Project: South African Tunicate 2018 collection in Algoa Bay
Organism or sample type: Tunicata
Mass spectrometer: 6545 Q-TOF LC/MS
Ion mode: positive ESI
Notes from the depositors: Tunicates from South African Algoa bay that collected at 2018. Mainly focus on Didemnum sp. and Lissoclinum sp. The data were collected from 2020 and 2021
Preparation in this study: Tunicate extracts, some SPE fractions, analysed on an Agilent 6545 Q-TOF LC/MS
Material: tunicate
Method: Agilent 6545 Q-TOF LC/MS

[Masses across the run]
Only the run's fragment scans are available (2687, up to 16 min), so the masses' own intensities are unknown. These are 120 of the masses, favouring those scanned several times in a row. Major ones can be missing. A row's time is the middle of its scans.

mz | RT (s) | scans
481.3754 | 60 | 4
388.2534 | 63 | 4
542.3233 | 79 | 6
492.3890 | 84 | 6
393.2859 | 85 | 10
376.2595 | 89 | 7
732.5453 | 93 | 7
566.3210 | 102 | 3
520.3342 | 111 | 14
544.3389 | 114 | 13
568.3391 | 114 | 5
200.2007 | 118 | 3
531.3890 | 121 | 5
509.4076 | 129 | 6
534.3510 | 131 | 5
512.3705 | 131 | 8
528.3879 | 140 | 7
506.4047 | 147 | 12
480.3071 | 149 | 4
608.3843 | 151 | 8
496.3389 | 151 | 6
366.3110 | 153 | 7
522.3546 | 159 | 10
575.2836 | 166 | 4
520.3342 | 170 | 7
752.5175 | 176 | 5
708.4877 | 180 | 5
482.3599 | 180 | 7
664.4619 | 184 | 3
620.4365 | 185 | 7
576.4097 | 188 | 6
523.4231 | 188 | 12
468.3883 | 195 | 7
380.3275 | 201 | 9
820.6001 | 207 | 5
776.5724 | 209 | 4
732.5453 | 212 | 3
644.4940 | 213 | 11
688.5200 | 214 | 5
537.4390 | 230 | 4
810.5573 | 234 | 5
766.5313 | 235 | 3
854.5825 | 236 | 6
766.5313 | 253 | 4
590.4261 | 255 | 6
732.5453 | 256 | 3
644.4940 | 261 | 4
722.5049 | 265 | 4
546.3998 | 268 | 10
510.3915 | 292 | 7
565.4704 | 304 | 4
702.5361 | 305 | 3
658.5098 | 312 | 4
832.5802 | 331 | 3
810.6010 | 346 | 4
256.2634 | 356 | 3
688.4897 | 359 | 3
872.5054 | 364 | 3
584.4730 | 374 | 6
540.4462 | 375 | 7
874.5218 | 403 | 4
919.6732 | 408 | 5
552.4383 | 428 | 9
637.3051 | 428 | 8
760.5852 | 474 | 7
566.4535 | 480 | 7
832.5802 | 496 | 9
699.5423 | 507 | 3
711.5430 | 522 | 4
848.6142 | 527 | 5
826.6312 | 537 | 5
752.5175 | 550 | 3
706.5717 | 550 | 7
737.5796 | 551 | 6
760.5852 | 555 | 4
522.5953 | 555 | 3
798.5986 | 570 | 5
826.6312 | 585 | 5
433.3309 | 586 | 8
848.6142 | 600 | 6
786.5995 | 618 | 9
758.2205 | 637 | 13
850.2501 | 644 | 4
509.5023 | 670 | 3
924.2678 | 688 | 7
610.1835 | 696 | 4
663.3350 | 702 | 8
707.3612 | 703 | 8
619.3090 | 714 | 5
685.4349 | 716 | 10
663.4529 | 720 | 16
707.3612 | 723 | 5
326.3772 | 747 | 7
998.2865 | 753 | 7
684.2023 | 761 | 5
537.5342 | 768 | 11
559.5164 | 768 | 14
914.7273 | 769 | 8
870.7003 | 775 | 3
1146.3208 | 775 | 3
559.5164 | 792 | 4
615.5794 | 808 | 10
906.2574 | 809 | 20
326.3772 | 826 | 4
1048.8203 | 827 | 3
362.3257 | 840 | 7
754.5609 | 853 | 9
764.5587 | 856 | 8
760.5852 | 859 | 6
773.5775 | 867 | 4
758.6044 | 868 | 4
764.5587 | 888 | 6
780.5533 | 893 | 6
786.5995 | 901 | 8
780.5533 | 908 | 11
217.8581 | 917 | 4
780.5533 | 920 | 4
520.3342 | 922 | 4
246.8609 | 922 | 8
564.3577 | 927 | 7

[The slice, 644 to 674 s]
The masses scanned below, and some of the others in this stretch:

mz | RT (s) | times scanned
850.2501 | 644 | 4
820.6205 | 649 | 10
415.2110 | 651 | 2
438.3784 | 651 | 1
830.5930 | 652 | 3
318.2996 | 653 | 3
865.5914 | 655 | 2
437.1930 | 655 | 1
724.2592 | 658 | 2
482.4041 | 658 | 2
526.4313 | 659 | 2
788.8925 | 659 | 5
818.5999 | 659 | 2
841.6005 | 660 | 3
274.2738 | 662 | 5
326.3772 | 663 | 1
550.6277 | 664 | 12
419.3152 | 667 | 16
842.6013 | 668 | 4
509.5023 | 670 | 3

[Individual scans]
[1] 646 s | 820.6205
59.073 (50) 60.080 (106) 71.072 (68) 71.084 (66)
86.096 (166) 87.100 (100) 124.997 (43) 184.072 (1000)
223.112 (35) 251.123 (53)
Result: Lipid: PC O-40:6 (C48H86NO7P, [M+H]+). Only the total of carbons and double bonds is known.
Peak formulas, by exact mass: 60.080 = C3H10N+; 86.096 = C5H12N+

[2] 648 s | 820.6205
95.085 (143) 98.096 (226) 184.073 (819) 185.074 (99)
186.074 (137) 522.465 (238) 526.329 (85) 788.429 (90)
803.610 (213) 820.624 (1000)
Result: Level 3: PC O-40:6 | C48H86NO7P | [M+H]+. Sum composition; the individual chains are not resolved.
Peak formulas, by exact mass: 95.085 = C7H11+; 98.096 = C6H12N+; 526.329 = C28H49NO6P+; 820.624 = C48H87NO7P+ precursor

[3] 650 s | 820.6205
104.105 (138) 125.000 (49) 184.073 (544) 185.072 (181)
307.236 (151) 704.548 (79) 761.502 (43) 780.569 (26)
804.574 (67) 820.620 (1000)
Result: [M+H]+ of PC O-40:6, C48H86NO7P (rule-based lipid annotation). Sum composition; the individual chains are not resolved.
Peak formulas, by exact mass: 125.000 = C2H6O4P+; 820.620 = C48H87NO7P+ precursor

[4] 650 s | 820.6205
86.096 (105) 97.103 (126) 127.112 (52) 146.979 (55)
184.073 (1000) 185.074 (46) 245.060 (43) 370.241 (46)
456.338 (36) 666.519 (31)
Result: C48H87NO7P+; most likely C48H86NO7P as [M+H]+. No structure assigned.
Peak formulas, by exact mass: 86.096 = C5H12N+; 127.112 = C8H15O+; 245.060 = C17H9O2+

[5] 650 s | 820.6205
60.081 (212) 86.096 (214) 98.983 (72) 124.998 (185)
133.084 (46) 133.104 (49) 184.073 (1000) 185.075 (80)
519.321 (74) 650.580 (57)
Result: Level 3: PC O-40:6 | C48H86NO7P | [M+H]+.
Peak formulas, by exact mass: 60.081 = C3H10N+; 86.096 = C5H12N+; 98.983 = H4O4P+; 519.321 = C30H48O5P+

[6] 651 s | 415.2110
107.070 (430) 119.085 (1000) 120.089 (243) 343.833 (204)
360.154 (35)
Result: Ion formula probably C24H31O6+.
Peak formulas, by exact mass: 107.070 = C4H11O3+; 119.085 = C9H11+
Chance of each structure: Schizandrin, COc1cc2c(c(OC)c1OC)-c1c(cc(OC)c(OC)c1OC)CC(C)(O)C(C)C2 as [M+H-H2O]+ (0.29); Dimethyldibenzylidene sorbitol, Cc1ccc(C2OC3COC(c4ccc(C)c(C)c4)OC3C(C(O)CO)O2)cc1C as [M+H]+ (0.04); none of these (0.67)

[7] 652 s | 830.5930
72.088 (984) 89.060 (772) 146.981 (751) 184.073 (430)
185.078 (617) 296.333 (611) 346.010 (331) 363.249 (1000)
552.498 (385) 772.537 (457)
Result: Fragments with one fitting formula: 89.060 C4H9O2+. Possible markers: 89.060 (polyethylene glycol unit).

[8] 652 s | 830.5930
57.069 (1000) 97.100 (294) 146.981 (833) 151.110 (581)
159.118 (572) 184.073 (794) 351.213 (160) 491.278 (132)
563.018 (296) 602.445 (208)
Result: Fragments with one fitting formula: 159.118 C12H15+, 97.100 C7H13+.

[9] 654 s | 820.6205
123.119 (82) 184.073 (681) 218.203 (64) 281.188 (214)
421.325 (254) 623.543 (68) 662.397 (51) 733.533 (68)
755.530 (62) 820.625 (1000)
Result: [M+H]+ of PC O-40:6, C48H86NO7P (rule-based lipid annotation).

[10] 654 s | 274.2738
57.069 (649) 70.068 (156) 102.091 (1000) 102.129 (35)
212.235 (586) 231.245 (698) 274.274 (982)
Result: Composition C16H36NO2+; not identified further.

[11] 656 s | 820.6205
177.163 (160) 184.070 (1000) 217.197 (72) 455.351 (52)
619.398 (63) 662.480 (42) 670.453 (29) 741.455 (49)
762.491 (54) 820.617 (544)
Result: Ion formula probably C48H87NO7P+.

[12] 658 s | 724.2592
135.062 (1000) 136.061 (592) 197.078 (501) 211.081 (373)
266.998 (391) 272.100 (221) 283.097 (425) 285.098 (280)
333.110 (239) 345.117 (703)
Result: Unknown.

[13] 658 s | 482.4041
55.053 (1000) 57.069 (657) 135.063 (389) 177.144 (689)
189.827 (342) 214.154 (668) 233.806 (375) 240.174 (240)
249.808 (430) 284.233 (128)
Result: Ion formula probably C25H56NO7+. This scan alone may not settle the call. Some main peaks are unassigned, so the spectrum may be mixed.

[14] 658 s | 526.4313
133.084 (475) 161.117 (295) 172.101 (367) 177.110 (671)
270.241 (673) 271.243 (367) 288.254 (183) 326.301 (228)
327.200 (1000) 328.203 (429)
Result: Composition C27H60NO8+; not identified further. This scan alone may not settle the call.

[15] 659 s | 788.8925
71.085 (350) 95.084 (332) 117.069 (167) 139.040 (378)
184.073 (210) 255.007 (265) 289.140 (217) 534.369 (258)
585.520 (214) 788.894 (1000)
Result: Fragments with one fitting formula: 139.040 C7H7O3+, 117.069 C9H9+, 71.085 C5H11+.

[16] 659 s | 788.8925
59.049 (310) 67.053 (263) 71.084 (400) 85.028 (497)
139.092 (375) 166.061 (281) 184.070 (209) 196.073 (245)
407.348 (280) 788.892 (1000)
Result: Fragments with one fitting formula: 85.028 C4H5O2+, 67.053 C5H7+, 59.049 C3H7O+.

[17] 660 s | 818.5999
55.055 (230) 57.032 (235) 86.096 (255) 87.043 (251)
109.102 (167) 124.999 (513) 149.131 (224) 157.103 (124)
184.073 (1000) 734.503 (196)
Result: Fragments with one fitting formula: 86.096 C5H12N+, 55.055 C4H7+.

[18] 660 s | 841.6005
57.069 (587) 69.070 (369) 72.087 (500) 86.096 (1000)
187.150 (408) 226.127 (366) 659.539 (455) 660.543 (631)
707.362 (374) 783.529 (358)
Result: Fragments with one fitting formula: 86.096 C5H12N+, 69.070 C5H9+, 57.069 C4H9+. Possible markers: 86.096 (leucine or isoleucine immonium).

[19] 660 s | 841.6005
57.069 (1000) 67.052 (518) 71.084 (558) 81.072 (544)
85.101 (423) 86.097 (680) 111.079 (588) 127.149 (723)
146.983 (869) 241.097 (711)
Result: Fragments with one fitting formula: 127.149 C9H19+, 85.101 C6H13+, 57.069 C4H9+.

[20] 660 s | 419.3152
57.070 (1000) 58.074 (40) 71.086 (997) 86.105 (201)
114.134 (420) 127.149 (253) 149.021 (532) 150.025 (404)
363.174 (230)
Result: C26H43O4+; most likely C26H42O4 as [M+H]+. No structure assigned. Likely class: Benzene and substituted derivatives. This scan alone may not settle the call.
Peak formulas, by exact mass: 57.070 = C4H9+; 71.086 = C5H11+; 127.149 = C9H19+
Chance of each structure for C26H42O4 [M+H]+: Diisononyl phthalate, CC(C)CCCCCCOC(=O)c1ccccc1C(=O)OCCCCCCC(C)C (0.08); Octyl decyl phthalate, CCCCCCCCCCOC(=O)c1ccccc1C(=O)OCCCCCCCC (0.03); none of these (0.89)

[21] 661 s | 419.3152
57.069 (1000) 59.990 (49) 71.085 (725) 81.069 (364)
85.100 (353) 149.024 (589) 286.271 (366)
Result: C26H43O4+; most likely C26H42O4 as [M+H]+. No structure assigned.
Peak formulas, by exact mass: 57.069 = C4H9+; 71.085 = C5H11+; 81.069 = C6H9+; 85.100 = C6H13+; 149.024 = C8H5O3+

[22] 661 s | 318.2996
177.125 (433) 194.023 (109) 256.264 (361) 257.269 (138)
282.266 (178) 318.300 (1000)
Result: Ion formula probably C18H40NO3+.

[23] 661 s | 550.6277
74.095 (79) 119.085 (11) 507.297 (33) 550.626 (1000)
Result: Ion formula probably C38H80N+.

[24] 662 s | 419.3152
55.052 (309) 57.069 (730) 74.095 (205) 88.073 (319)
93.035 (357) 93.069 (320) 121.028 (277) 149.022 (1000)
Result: Composition C26H43O4+; not identified further. This scan alone may not settle the call.

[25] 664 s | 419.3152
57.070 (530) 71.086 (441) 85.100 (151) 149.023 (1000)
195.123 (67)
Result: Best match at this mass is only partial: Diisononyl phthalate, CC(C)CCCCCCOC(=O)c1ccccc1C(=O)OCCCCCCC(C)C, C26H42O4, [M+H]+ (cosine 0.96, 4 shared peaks). Ranked ion formulas (unconfirmed): C26H43O4+, score 0.81. If right, neutral C26H42O4, [M+H]+. Assuming C26H43O4+: assigned product ions: 149.023 C8H5O3+, 85.100 C6H13+, 71.086 C5H11+, 57.070 C4H9+.

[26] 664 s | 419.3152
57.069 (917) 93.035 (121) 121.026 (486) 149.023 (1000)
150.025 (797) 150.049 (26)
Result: Composition C26H43O4+; not identified further. This scan alone may not settle the call.
Peak formulas, by exact mass: 57.069 = C4H9+; 149.023 = C8H5O3+
Chance of each structure for C26H42O4 [M+H]+: Diisononyl phthalate, CC(C)CCCCCCOC(=O)c1ccccc1C(=O)OCCCCCCC(C)C (0.29); Octyl decyl phthalate, CCCCCCCCCCOC(=O)c1ccccc1C(=O)OCCCCCCCC (0.04); Dinonyl phthalate, CCCCCCCCCOC(=O)c1ccccc1C(=O)OCCCCCCCCC (0.04); none of these (0.63)

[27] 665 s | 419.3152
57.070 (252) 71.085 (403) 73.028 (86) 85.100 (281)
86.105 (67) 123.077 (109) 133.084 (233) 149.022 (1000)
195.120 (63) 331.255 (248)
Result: Composition C26H43O4+; not identified further. This scan alone may not settle the call.

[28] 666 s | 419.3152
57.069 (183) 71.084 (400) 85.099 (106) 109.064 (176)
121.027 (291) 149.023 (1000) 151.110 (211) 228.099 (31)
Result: Composition C26H43O4+; not identified further. This scan alone may not settle the call.

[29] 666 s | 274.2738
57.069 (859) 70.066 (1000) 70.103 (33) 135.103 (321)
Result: Composition C16H36NO2+; not identified further.

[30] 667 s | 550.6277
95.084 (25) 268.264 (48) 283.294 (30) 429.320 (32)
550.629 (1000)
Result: Composition C38H80N+; not identified further. This scan alone may not settle the call.

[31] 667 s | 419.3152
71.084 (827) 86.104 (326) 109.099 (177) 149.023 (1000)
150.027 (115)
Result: C26H43O4+; most likely C26H42O4 as [M+H]+. No structure assigned.

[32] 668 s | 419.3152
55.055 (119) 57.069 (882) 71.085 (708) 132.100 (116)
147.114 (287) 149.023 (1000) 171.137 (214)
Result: Fragments with one fitting formula: 71.085 C5H11+, 57.069 C4H9+, 55.055 C4H7+.

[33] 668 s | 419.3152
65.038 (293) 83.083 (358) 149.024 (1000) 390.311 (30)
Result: C26H43O4+; most likely C26H42O4 as [M+H]+. No structure assigned.

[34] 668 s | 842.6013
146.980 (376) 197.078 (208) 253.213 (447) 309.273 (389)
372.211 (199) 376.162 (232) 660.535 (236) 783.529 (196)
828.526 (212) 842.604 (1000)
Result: C48H86NNaO7P+; most likely C48H86NO7P as [M+Na]+. No structure assigned. This ion alone may not settle the call.
Peak formulas, by exact mass: 197.078 = C8H14NaO4+; 253.213 = C14H30NaO2+; 783.529 = C45H77NaO7P+ (C3H9N lost); 842.604 = C48H86NNaO7P+ precursor

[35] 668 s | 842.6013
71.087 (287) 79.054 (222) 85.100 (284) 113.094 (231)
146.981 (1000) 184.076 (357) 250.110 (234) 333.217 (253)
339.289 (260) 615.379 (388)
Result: C48H86NNaO7P+; most likely C48H86NO7P as [M+Na]+. No structure assigned. This ion alone may not settle the call.
Peak formulas, by exact mass: 79.054 = C6H7+; 85.100 = C6H13+; 146.981 = C2H5NaO4P+; 339.289 = C21H39O3+; 615.379 = C34H57NaO6P+

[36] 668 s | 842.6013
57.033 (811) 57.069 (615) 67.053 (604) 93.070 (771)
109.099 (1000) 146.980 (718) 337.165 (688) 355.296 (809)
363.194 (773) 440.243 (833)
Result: C48H86NNaO7P+; most likely C48H86NO7P as [M+Na]+. No structure assigned. This ion alone may not settle the call.
Peak formulas, by exact mass: 57.033 = C3H5O+; 57.069 = C4H9+; 67.053 = C5H7+; 93.070 = C7H9+; 355.296 = C23H40NaO+

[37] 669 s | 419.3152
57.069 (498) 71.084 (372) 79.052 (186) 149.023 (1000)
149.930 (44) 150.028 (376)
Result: C26H43O4+; most likely C26H42O4 as [M+H]+. No structure assigned. This scan alone may not settle the call.
Peak formulas, by exact mass: 57.069 = C4H9+; 149.023 = C8H5O3+

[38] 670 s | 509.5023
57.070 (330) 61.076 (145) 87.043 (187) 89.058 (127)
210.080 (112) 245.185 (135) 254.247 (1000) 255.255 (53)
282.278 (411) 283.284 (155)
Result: Ranked ion formulas (unconfirmed): C32H65N2O2+, score 0.23. Fragments with one fitting formula: 61.076 C2H9N2+, 57.070 C4H9+.

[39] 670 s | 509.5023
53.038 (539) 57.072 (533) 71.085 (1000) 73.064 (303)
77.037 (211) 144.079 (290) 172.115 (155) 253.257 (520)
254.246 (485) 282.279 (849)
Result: Fragments with one fitting formula: 71.085 C5H11+.

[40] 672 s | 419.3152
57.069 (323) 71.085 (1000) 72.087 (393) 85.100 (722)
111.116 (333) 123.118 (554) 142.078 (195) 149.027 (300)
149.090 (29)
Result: Composition C26H43O4+; not identified further. Likely class: Benzene and substituted derivatives. This scan alone may not settle the call.
Peak formulas, by exact mass: 71.085 = C5H11+; 85.100 = C6H13+; 111.116 = C8H15+; 123.118 = C9H15+; 142.078 = C11H10+•
Chance of each structure for C26H42O4 [M+H]+: Diisononyl phthalate, CC(C)CCCCCCOC(=O)c1ccccc1C(=O)OCCCCCCC(C)C (0.23); Dinonyl phthalate, CCCCCCCCCOC(=O)c1ccccc1C(=O)OCCCCCCCCC (0.04); Octyl decyl phthalate, CCCCCCCCCCOC(=O)c1ccccc1C(=O)OCCCCCCCC (0.04); none of these (0.69)

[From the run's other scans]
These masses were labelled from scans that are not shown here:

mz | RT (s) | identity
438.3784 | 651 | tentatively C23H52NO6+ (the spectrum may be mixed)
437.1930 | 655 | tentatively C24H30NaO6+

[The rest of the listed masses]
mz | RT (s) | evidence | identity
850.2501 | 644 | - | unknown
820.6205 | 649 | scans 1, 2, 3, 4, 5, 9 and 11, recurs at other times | PC O-40:6, C48H86NO7P [M+H]+ (perhaps background, or a peak's tail)
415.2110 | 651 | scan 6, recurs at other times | tentatively C24H31O6+ (perhaps background, or a peak's tail)
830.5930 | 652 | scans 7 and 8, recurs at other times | unknown (perhaps background, or a peak's tail)
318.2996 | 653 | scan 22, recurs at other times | tentatively C18H40NO3+ (perhaps background, or a peak's tail)
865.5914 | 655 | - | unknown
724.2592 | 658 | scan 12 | unknown
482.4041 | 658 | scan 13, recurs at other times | tentatively C25H56NO7+ (the spectrum may be mixed) (perhaps background, or a peak's tail)
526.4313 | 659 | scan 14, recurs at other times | probably C27H60NO8+ (perhaps background, or a peak's tail)
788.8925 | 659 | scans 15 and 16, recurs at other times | unknown (perhaps background, or a peak's tail)
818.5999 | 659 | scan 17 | unknown
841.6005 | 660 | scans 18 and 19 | unknown
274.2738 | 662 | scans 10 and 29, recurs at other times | probably C16H36NO2+ (perhaps background, or a peak's tail)
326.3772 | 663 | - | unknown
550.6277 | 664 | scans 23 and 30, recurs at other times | tentatively C38H80N+ (perhaps background, or a peak's tail)
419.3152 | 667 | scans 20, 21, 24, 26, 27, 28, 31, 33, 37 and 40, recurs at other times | probably C26H42O4 [M+H]+ (perhaps background, or a peak's tail)
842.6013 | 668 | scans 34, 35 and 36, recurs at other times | probably C48H86NO7P [M+Na]+ (perhaps background, or a peak's tail)
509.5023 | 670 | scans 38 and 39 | unknown